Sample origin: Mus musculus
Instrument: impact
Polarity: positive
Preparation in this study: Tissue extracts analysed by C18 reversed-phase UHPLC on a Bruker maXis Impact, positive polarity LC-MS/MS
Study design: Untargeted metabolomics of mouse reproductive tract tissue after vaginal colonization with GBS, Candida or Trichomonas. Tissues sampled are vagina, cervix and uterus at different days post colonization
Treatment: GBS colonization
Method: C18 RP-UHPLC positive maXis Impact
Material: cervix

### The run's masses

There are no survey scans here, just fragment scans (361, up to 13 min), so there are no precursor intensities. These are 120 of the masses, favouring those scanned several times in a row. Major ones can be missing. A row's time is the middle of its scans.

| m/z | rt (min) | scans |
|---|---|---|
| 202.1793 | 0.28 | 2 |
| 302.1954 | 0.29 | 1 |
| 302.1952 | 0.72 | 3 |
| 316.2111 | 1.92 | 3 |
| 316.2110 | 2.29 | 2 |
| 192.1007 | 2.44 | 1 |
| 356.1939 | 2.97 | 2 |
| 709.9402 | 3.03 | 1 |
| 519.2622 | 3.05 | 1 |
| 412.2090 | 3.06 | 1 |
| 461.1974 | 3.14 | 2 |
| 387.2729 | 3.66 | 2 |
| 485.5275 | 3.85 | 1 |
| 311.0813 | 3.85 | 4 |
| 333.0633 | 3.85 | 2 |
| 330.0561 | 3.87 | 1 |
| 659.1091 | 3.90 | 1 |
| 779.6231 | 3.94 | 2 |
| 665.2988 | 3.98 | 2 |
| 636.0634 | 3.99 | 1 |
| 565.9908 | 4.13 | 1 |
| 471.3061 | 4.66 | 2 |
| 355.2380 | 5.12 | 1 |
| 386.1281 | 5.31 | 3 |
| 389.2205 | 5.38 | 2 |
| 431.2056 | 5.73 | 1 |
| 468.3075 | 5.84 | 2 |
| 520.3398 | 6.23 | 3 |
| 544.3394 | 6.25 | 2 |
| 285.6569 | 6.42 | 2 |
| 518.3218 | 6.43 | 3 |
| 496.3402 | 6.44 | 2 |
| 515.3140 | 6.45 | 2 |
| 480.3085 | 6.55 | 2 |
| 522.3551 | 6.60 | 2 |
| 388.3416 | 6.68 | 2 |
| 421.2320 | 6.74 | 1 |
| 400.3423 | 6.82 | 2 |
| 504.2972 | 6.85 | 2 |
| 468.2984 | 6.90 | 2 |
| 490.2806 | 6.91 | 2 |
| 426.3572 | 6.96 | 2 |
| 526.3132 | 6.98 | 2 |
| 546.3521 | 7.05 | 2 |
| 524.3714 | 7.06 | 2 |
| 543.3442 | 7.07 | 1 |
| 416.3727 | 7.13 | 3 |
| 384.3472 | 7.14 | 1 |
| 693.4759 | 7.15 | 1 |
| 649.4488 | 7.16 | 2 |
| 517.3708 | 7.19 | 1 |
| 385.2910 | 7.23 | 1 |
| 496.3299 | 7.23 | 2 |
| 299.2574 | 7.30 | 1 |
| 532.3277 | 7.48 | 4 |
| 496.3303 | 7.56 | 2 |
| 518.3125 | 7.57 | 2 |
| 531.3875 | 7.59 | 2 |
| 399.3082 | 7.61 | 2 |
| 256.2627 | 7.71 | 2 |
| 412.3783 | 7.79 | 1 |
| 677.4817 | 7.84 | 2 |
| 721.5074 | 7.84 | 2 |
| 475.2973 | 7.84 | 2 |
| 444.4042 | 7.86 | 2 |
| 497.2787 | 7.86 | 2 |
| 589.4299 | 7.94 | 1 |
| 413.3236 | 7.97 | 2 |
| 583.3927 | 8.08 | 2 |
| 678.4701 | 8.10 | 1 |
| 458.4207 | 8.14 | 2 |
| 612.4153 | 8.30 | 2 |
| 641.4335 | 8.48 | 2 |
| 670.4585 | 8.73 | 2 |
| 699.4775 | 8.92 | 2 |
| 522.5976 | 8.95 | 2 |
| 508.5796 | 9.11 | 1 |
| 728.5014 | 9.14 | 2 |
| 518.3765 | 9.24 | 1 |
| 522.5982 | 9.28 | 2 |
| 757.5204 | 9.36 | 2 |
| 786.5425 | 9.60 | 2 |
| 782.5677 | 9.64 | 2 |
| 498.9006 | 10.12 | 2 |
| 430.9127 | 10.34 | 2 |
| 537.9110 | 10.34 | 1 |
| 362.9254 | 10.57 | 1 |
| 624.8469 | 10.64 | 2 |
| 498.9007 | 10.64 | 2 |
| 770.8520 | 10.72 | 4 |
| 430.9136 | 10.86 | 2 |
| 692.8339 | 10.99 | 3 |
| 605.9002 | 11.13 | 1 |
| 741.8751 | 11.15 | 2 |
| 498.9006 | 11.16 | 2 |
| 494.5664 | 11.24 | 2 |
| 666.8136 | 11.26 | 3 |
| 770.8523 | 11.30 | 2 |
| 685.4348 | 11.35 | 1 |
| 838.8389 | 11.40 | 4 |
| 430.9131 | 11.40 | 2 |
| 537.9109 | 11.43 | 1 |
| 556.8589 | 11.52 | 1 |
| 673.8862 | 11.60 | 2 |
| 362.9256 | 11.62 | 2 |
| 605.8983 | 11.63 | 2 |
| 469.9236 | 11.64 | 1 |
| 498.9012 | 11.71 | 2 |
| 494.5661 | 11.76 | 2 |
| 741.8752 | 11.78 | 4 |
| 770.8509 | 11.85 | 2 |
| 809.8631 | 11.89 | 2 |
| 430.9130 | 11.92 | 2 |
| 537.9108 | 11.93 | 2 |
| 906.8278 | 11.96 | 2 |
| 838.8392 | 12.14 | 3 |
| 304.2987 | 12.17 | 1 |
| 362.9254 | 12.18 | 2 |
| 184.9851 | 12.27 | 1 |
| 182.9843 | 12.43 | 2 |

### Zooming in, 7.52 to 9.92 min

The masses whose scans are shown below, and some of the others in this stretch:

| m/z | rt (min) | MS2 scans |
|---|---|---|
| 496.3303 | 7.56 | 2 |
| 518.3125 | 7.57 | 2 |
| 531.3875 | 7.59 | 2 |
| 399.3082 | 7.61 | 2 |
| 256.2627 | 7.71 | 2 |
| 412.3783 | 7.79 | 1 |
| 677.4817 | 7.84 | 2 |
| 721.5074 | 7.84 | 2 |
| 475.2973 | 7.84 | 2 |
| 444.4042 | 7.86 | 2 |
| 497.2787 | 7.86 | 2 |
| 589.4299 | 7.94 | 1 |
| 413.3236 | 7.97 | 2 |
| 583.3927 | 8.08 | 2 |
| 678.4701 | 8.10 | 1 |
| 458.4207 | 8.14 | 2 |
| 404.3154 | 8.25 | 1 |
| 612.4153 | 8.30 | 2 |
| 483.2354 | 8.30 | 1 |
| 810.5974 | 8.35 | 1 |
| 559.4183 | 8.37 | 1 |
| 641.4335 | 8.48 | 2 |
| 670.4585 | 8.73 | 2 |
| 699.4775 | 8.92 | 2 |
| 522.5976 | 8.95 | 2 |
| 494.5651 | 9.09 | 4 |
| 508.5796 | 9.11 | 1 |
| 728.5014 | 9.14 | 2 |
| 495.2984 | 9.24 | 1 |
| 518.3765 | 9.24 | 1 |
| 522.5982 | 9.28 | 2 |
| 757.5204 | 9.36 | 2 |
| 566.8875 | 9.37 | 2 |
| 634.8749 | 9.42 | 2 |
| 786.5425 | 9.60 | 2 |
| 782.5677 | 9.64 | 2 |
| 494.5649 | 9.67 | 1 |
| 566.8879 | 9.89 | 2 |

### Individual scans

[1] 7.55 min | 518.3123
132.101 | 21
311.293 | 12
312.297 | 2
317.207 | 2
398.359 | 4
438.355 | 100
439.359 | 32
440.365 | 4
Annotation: Neutral losses: SO3 to 438.355. Peaks explained: 438.355 C24H49NNaO4+, 132.101 C6H14NO2+. Likely formula C24H49NO7S ([M+Na]+, ion C24H49NNaO7S+).
Structure candidates for C24H49NO7S [M+Na]+, most likely first:
- CCCCCCCCCCCCCCCCCC(=O)OCCN(CCO)CCOS(=O)(=O)O (in silico) (21%)
- not listed (79%)

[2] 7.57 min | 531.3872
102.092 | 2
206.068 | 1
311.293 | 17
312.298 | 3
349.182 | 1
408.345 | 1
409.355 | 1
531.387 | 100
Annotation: Likely formula C27H56O8 ([M+Na]+, ion C27H56NaO8+). Class: Organooxygen compounds. This ion alone may not settle the call.

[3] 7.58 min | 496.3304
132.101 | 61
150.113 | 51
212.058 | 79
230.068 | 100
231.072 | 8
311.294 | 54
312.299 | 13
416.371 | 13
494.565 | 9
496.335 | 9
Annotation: Comes out with scan 1, and together they fit one molecule, C24H49NO7S, as [M+Na]+ there and [M+H]+ here. The ion is then C24H50NO7S+.
Structure candidates for C24H49NO7S [M+H]+, most likely first:
- CCCCCCCCCCCCCCCCCC(=O)OCCN(CCO)CCOS(=O)(=O)O (in silico) (21%)
- not listed (79%)

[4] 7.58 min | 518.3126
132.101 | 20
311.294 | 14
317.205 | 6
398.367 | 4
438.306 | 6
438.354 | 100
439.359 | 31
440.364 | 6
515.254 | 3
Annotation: Neutral losses: SO3 to 438.354. Peaks explained: 438.354 C24H49NNaO4+, 311.294 C20H39O2+, 132.101 C6H14NO2+. Likely formula C24H49NO7S ([M+Na]+, ion C24H49NNaO7S+).
Structure candidates for C24H49NO7S [M+Na]+, most likely first:
- CCCCCCCCCCCCCCCCCC(=O)OCCN(CCO)CCOS(=O)(=O)O (in silico) (21%)
- not listed (79%)

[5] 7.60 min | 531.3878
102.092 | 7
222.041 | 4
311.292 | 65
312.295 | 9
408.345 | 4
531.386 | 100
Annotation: Ion formula probably C27H56NaO8+. This ion alone may not settle the call.

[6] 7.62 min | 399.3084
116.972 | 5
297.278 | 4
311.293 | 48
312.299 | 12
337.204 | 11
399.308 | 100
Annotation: Candidate ion formulas, none certain: C23H43O5+, score 0.08. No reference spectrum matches.

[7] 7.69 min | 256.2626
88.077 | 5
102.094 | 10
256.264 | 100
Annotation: Ion formula probably C16H34NO+. This scan alone may not settle the call.

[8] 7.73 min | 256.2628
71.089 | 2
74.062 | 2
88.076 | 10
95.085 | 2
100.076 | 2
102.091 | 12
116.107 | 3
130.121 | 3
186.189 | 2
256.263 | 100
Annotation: Peaks explained: 116.107 C6H14NO+, 102.091 C5H12NO+, 95.085 C7H11+, 88.076 C4H10NO+. Likely Palmitamide, CCCCCCCCCCCCCCCC(N)=O or a close isomer (C16H33NO, [M+H]+). Class: Fatty Acyls.

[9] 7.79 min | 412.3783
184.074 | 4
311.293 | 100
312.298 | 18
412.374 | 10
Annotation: Ion formula probably C25H50NO3+.
Structure candidates for C25H50NO3 [M]+, most likely first:
- 2-(4-methylmorpholin-4-ium-4-yl)ethyl octadecanoate, CCCCCCCCCCCCCCCCCC(=O)OCC[N+]1(C)CCOCC1 (24%)
- not listed (76%)

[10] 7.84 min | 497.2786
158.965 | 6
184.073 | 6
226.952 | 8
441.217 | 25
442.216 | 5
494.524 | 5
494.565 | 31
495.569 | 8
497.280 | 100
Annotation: Neutral losses: C4H8 to 441.217. Ion formula probably C24H41N4O5S+. This scan alone may not settle the call.

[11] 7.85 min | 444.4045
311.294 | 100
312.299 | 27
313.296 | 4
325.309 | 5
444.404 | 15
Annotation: Assigned product ions: 325.309 C21H41O2+, 311.294 C20H39O2+. Ion formula probably C26H54NO4+.
Structure candidates for C26H54NO4 [M]+, most likely first:
- CCCCCCCCCCCCCCCCCC(=O)OCC[N+](C)(C)CCOCCO (in silico) (11%)
- not listed (89%)

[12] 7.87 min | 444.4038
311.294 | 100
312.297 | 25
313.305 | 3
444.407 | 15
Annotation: Ion formula probably C26H54NO4+.
Structure candidates for C26H54NO4 [M]+, most likely first:
- CCCCCCCCCCCCCCCCCC(=O)OCC[N+](C)(C)CCOCCO (in silico) (11%)
- not listed (89%)

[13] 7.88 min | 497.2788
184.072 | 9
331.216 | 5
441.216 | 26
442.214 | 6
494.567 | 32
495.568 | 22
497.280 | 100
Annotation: Neutral losses: C4H8 to 441.216. Ion formula probably C24H41N4O5S+. This scan alone may not settle the call.

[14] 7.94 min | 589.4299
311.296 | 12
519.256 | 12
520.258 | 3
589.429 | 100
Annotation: Ion formula probably C32H61O9+. This scan alone may not settle the call.

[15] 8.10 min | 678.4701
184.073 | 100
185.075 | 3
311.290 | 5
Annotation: Ion formula probably C35H69NO9P+. Class: Glycerophospholipids.

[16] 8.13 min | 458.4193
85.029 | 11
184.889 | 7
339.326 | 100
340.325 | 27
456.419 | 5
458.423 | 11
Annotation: Candidate ion formulas, none certain: C27H56NO4+, score 0.51. If C27H56NO4+: fragment formulas: 339.326 C22H43O2+, 85.029 C4H5O2+. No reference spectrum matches.

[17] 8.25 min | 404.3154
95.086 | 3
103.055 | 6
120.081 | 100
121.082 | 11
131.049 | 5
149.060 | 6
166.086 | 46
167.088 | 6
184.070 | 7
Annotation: Assigned product ions: 166.086 C9H12NO2+, 149.060 C9H9O2+, 120.081 C8H10N+, 103.055 C8H7+. Likely Phe-C16:0, CCCCCCCCCCCCCCCC(=O)NC(Cc1ccccc1)C(=O)O or a close isomer (C25H41NO3, [M+H]+). Class: Carboxylic acids and derivatives.

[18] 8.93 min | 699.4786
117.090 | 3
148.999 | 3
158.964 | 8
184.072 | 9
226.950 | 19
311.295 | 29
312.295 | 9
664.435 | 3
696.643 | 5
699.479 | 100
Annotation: Ion formula probably C38H69NO8P+. The selected precursor is its M+1 isotope peak.

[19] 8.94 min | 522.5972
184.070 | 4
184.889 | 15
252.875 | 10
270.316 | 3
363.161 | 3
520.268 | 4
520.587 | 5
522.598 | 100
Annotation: Ion formula C36H76N+; adduct and structure open. This scan alone may not settle the call.

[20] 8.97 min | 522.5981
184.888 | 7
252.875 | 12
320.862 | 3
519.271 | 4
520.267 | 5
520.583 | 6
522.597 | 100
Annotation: Likely inorganic or metal-containing ion.

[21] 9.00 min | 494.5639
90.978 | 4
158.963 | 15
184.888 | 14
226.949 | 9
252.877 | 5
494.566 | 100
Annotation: Likely inorganic or metal-containing ion.

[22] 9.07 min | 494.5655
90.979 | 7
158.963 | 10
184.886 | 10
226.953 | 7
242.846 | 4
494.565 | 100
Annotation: Likely inorganic or metal-containing ion.

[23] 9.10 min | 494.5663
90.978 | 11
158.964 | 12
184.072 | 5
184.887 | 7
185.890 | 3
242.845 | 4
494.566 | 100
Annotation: Likely inorganic or metal-containing ion.

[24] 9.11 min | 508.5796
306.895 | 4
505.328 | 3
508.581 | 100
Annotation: Ion formula probably C35H74N+. This scan alone may not settle the call.

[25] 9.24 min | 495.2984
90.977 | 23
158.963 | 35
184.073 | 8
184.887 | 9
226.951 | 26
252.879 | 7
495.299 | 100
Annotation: Ion formula C29H45NaO3P+; adduct and structure open. This ion alone may not settle the call.

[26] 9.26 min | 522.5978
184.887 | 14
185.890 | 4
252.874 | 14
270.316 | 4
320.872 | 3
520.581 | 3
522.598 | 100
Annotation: Ion formula C36H76N+; adduct and structure open. This scan alone may not settle the call.

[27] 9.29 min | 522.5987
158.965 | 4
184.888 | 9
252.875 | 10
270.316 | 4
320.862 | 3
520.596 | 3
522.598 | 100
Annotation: Likely inorganic or metal-containing ion.

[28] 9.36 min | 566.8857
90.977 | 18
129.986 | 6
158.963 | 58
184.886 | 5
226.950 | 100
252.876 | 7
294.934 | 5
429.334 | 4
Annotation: Likely salt cluster ion.

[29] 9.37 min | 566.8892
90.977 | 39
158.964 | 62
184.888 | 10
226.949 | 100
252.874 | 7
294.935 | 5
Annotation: Likely salt cluster ion.

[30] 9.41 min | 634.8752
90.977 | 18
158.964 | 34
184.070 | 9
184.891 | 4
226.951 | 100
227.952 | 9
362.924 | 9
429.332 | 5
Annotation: Likely salt cluster ion.

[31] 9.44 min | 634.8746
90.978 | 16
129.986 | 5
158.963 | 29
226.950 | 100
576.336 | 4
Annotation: Likely salt cluster ion.

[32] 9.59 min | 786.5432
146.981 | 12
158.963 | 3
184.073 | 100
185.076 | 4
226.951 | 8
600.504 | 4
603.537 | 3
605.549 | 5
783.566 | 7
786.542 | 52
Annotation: Tentatively the lipid PC 38:7 (C46H78NO8P, [M+H-H2O]+). This ion alone may not settle the call.

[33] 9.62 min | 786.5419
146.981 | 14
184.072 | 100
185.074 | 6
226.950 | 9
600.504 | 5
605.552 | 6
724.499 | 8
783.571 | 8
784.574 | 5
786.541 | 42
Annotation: Ion formula probably C46H77NO7P+. This ion alone may not settle the call.

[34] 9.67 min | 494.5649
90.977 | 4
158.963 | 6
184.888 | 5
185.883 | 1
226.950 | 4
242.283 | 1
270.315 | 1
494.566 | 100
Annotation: Ion formula probably C34H72N+. This scan alone may not settle the call.

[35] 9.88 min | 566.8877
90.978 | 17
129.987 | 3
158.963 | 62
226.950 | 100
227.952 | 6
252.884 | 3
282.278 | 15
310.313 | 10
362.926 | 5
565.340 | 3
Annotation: Likely salt cluster ion.

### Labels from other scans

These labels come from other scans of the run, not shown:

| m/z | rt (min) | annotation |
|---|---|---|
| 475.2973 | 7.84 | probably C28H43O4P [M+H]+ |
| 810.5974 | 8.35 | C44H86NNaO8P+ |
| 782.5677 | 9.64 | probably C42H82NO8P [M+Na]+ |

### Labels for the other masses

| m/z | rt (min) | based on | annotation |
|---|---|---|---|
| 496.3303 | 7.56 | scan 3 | probably C24H49NO7S [M+H]+ |
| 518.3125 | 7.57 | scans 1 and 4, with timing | probably [M+Na]+ of the molecule that gives 496.3303 (C24H49NO7S) |
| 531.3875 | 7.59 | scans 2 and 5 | probably C27H56O8 [M+Na]+ |
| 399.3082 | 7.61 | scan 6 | not assigned |
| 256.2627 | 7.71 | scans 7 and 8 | likely Palmitamide or an isomer, C16H33NO [M+H]+, usually a lab contaminant |
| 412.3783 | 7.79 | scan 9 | tentatively C25H50NO3+ |
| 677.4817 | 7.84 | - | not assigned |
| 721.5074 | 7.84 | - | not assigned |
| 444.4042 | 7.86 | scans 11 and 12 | tentatively C26H54NO4+ |
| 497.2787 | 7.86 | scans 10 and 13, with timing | tentatively C24H41N4O5S+, though it may just be [M+Na]+ of the molecule that gives 475.2973 (C28H43O4P) |
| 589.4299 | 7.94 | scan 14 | tentatively C32H61O9+ |
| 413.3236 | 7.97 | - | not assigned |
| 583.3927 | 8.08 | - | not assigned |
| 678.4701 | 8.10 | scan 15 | tentatively C35H69NO9P+ |
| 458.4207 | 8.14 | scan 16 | not assigned |
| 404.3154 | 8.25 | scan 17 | likely Phe-C16:0 or an isomer, C25H41NO3 [M+H]+ |
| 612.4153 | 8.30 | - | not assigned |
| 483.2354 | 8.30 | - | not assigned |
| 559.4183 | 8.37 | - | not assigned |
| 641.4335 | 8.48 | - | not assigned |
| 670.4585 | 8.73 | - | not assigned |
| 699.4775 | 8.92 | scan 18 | perhaps an isotope peak of C38H69NO8P+ |
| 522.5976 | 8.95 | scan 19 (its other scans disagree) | probably C36H76N+ |
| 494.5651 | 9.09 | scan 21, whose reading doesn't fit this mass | not assigned |
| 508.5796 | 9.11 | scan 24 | tentatively C35H74N+ |
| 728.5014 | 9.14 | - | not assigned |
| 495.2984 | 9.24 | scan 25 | probably C29H45NaO3P+ |
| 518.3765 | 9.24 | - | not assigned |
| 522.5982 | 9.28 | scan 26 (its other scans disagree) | probably C36H76N+ |
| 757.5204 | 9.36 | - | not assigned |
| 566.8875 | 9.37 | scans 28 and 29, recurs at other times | probably a salt cluster ion (perhaps background, or a peak's tail) |
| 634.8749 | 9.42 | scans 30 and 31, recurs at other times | probably a salt cluster ion (perhaps background, or a peak's tail) |
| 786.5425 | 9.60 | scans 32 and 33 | tentatively PC 38:7, C46H78NO8P [M+H-H2O]+ |
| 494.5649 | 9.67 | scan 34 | tentatively C34H72N+ |
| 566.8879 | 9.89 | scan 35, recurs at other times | probably a salt cluster ion (perhaps background, or a peak's tail) |

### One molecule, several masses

- At 7.56 min, 2 masses probably come from one molecule, C24H49NO7S: 496.3303 [M+H]+ and 518.3125 [M+Na]+.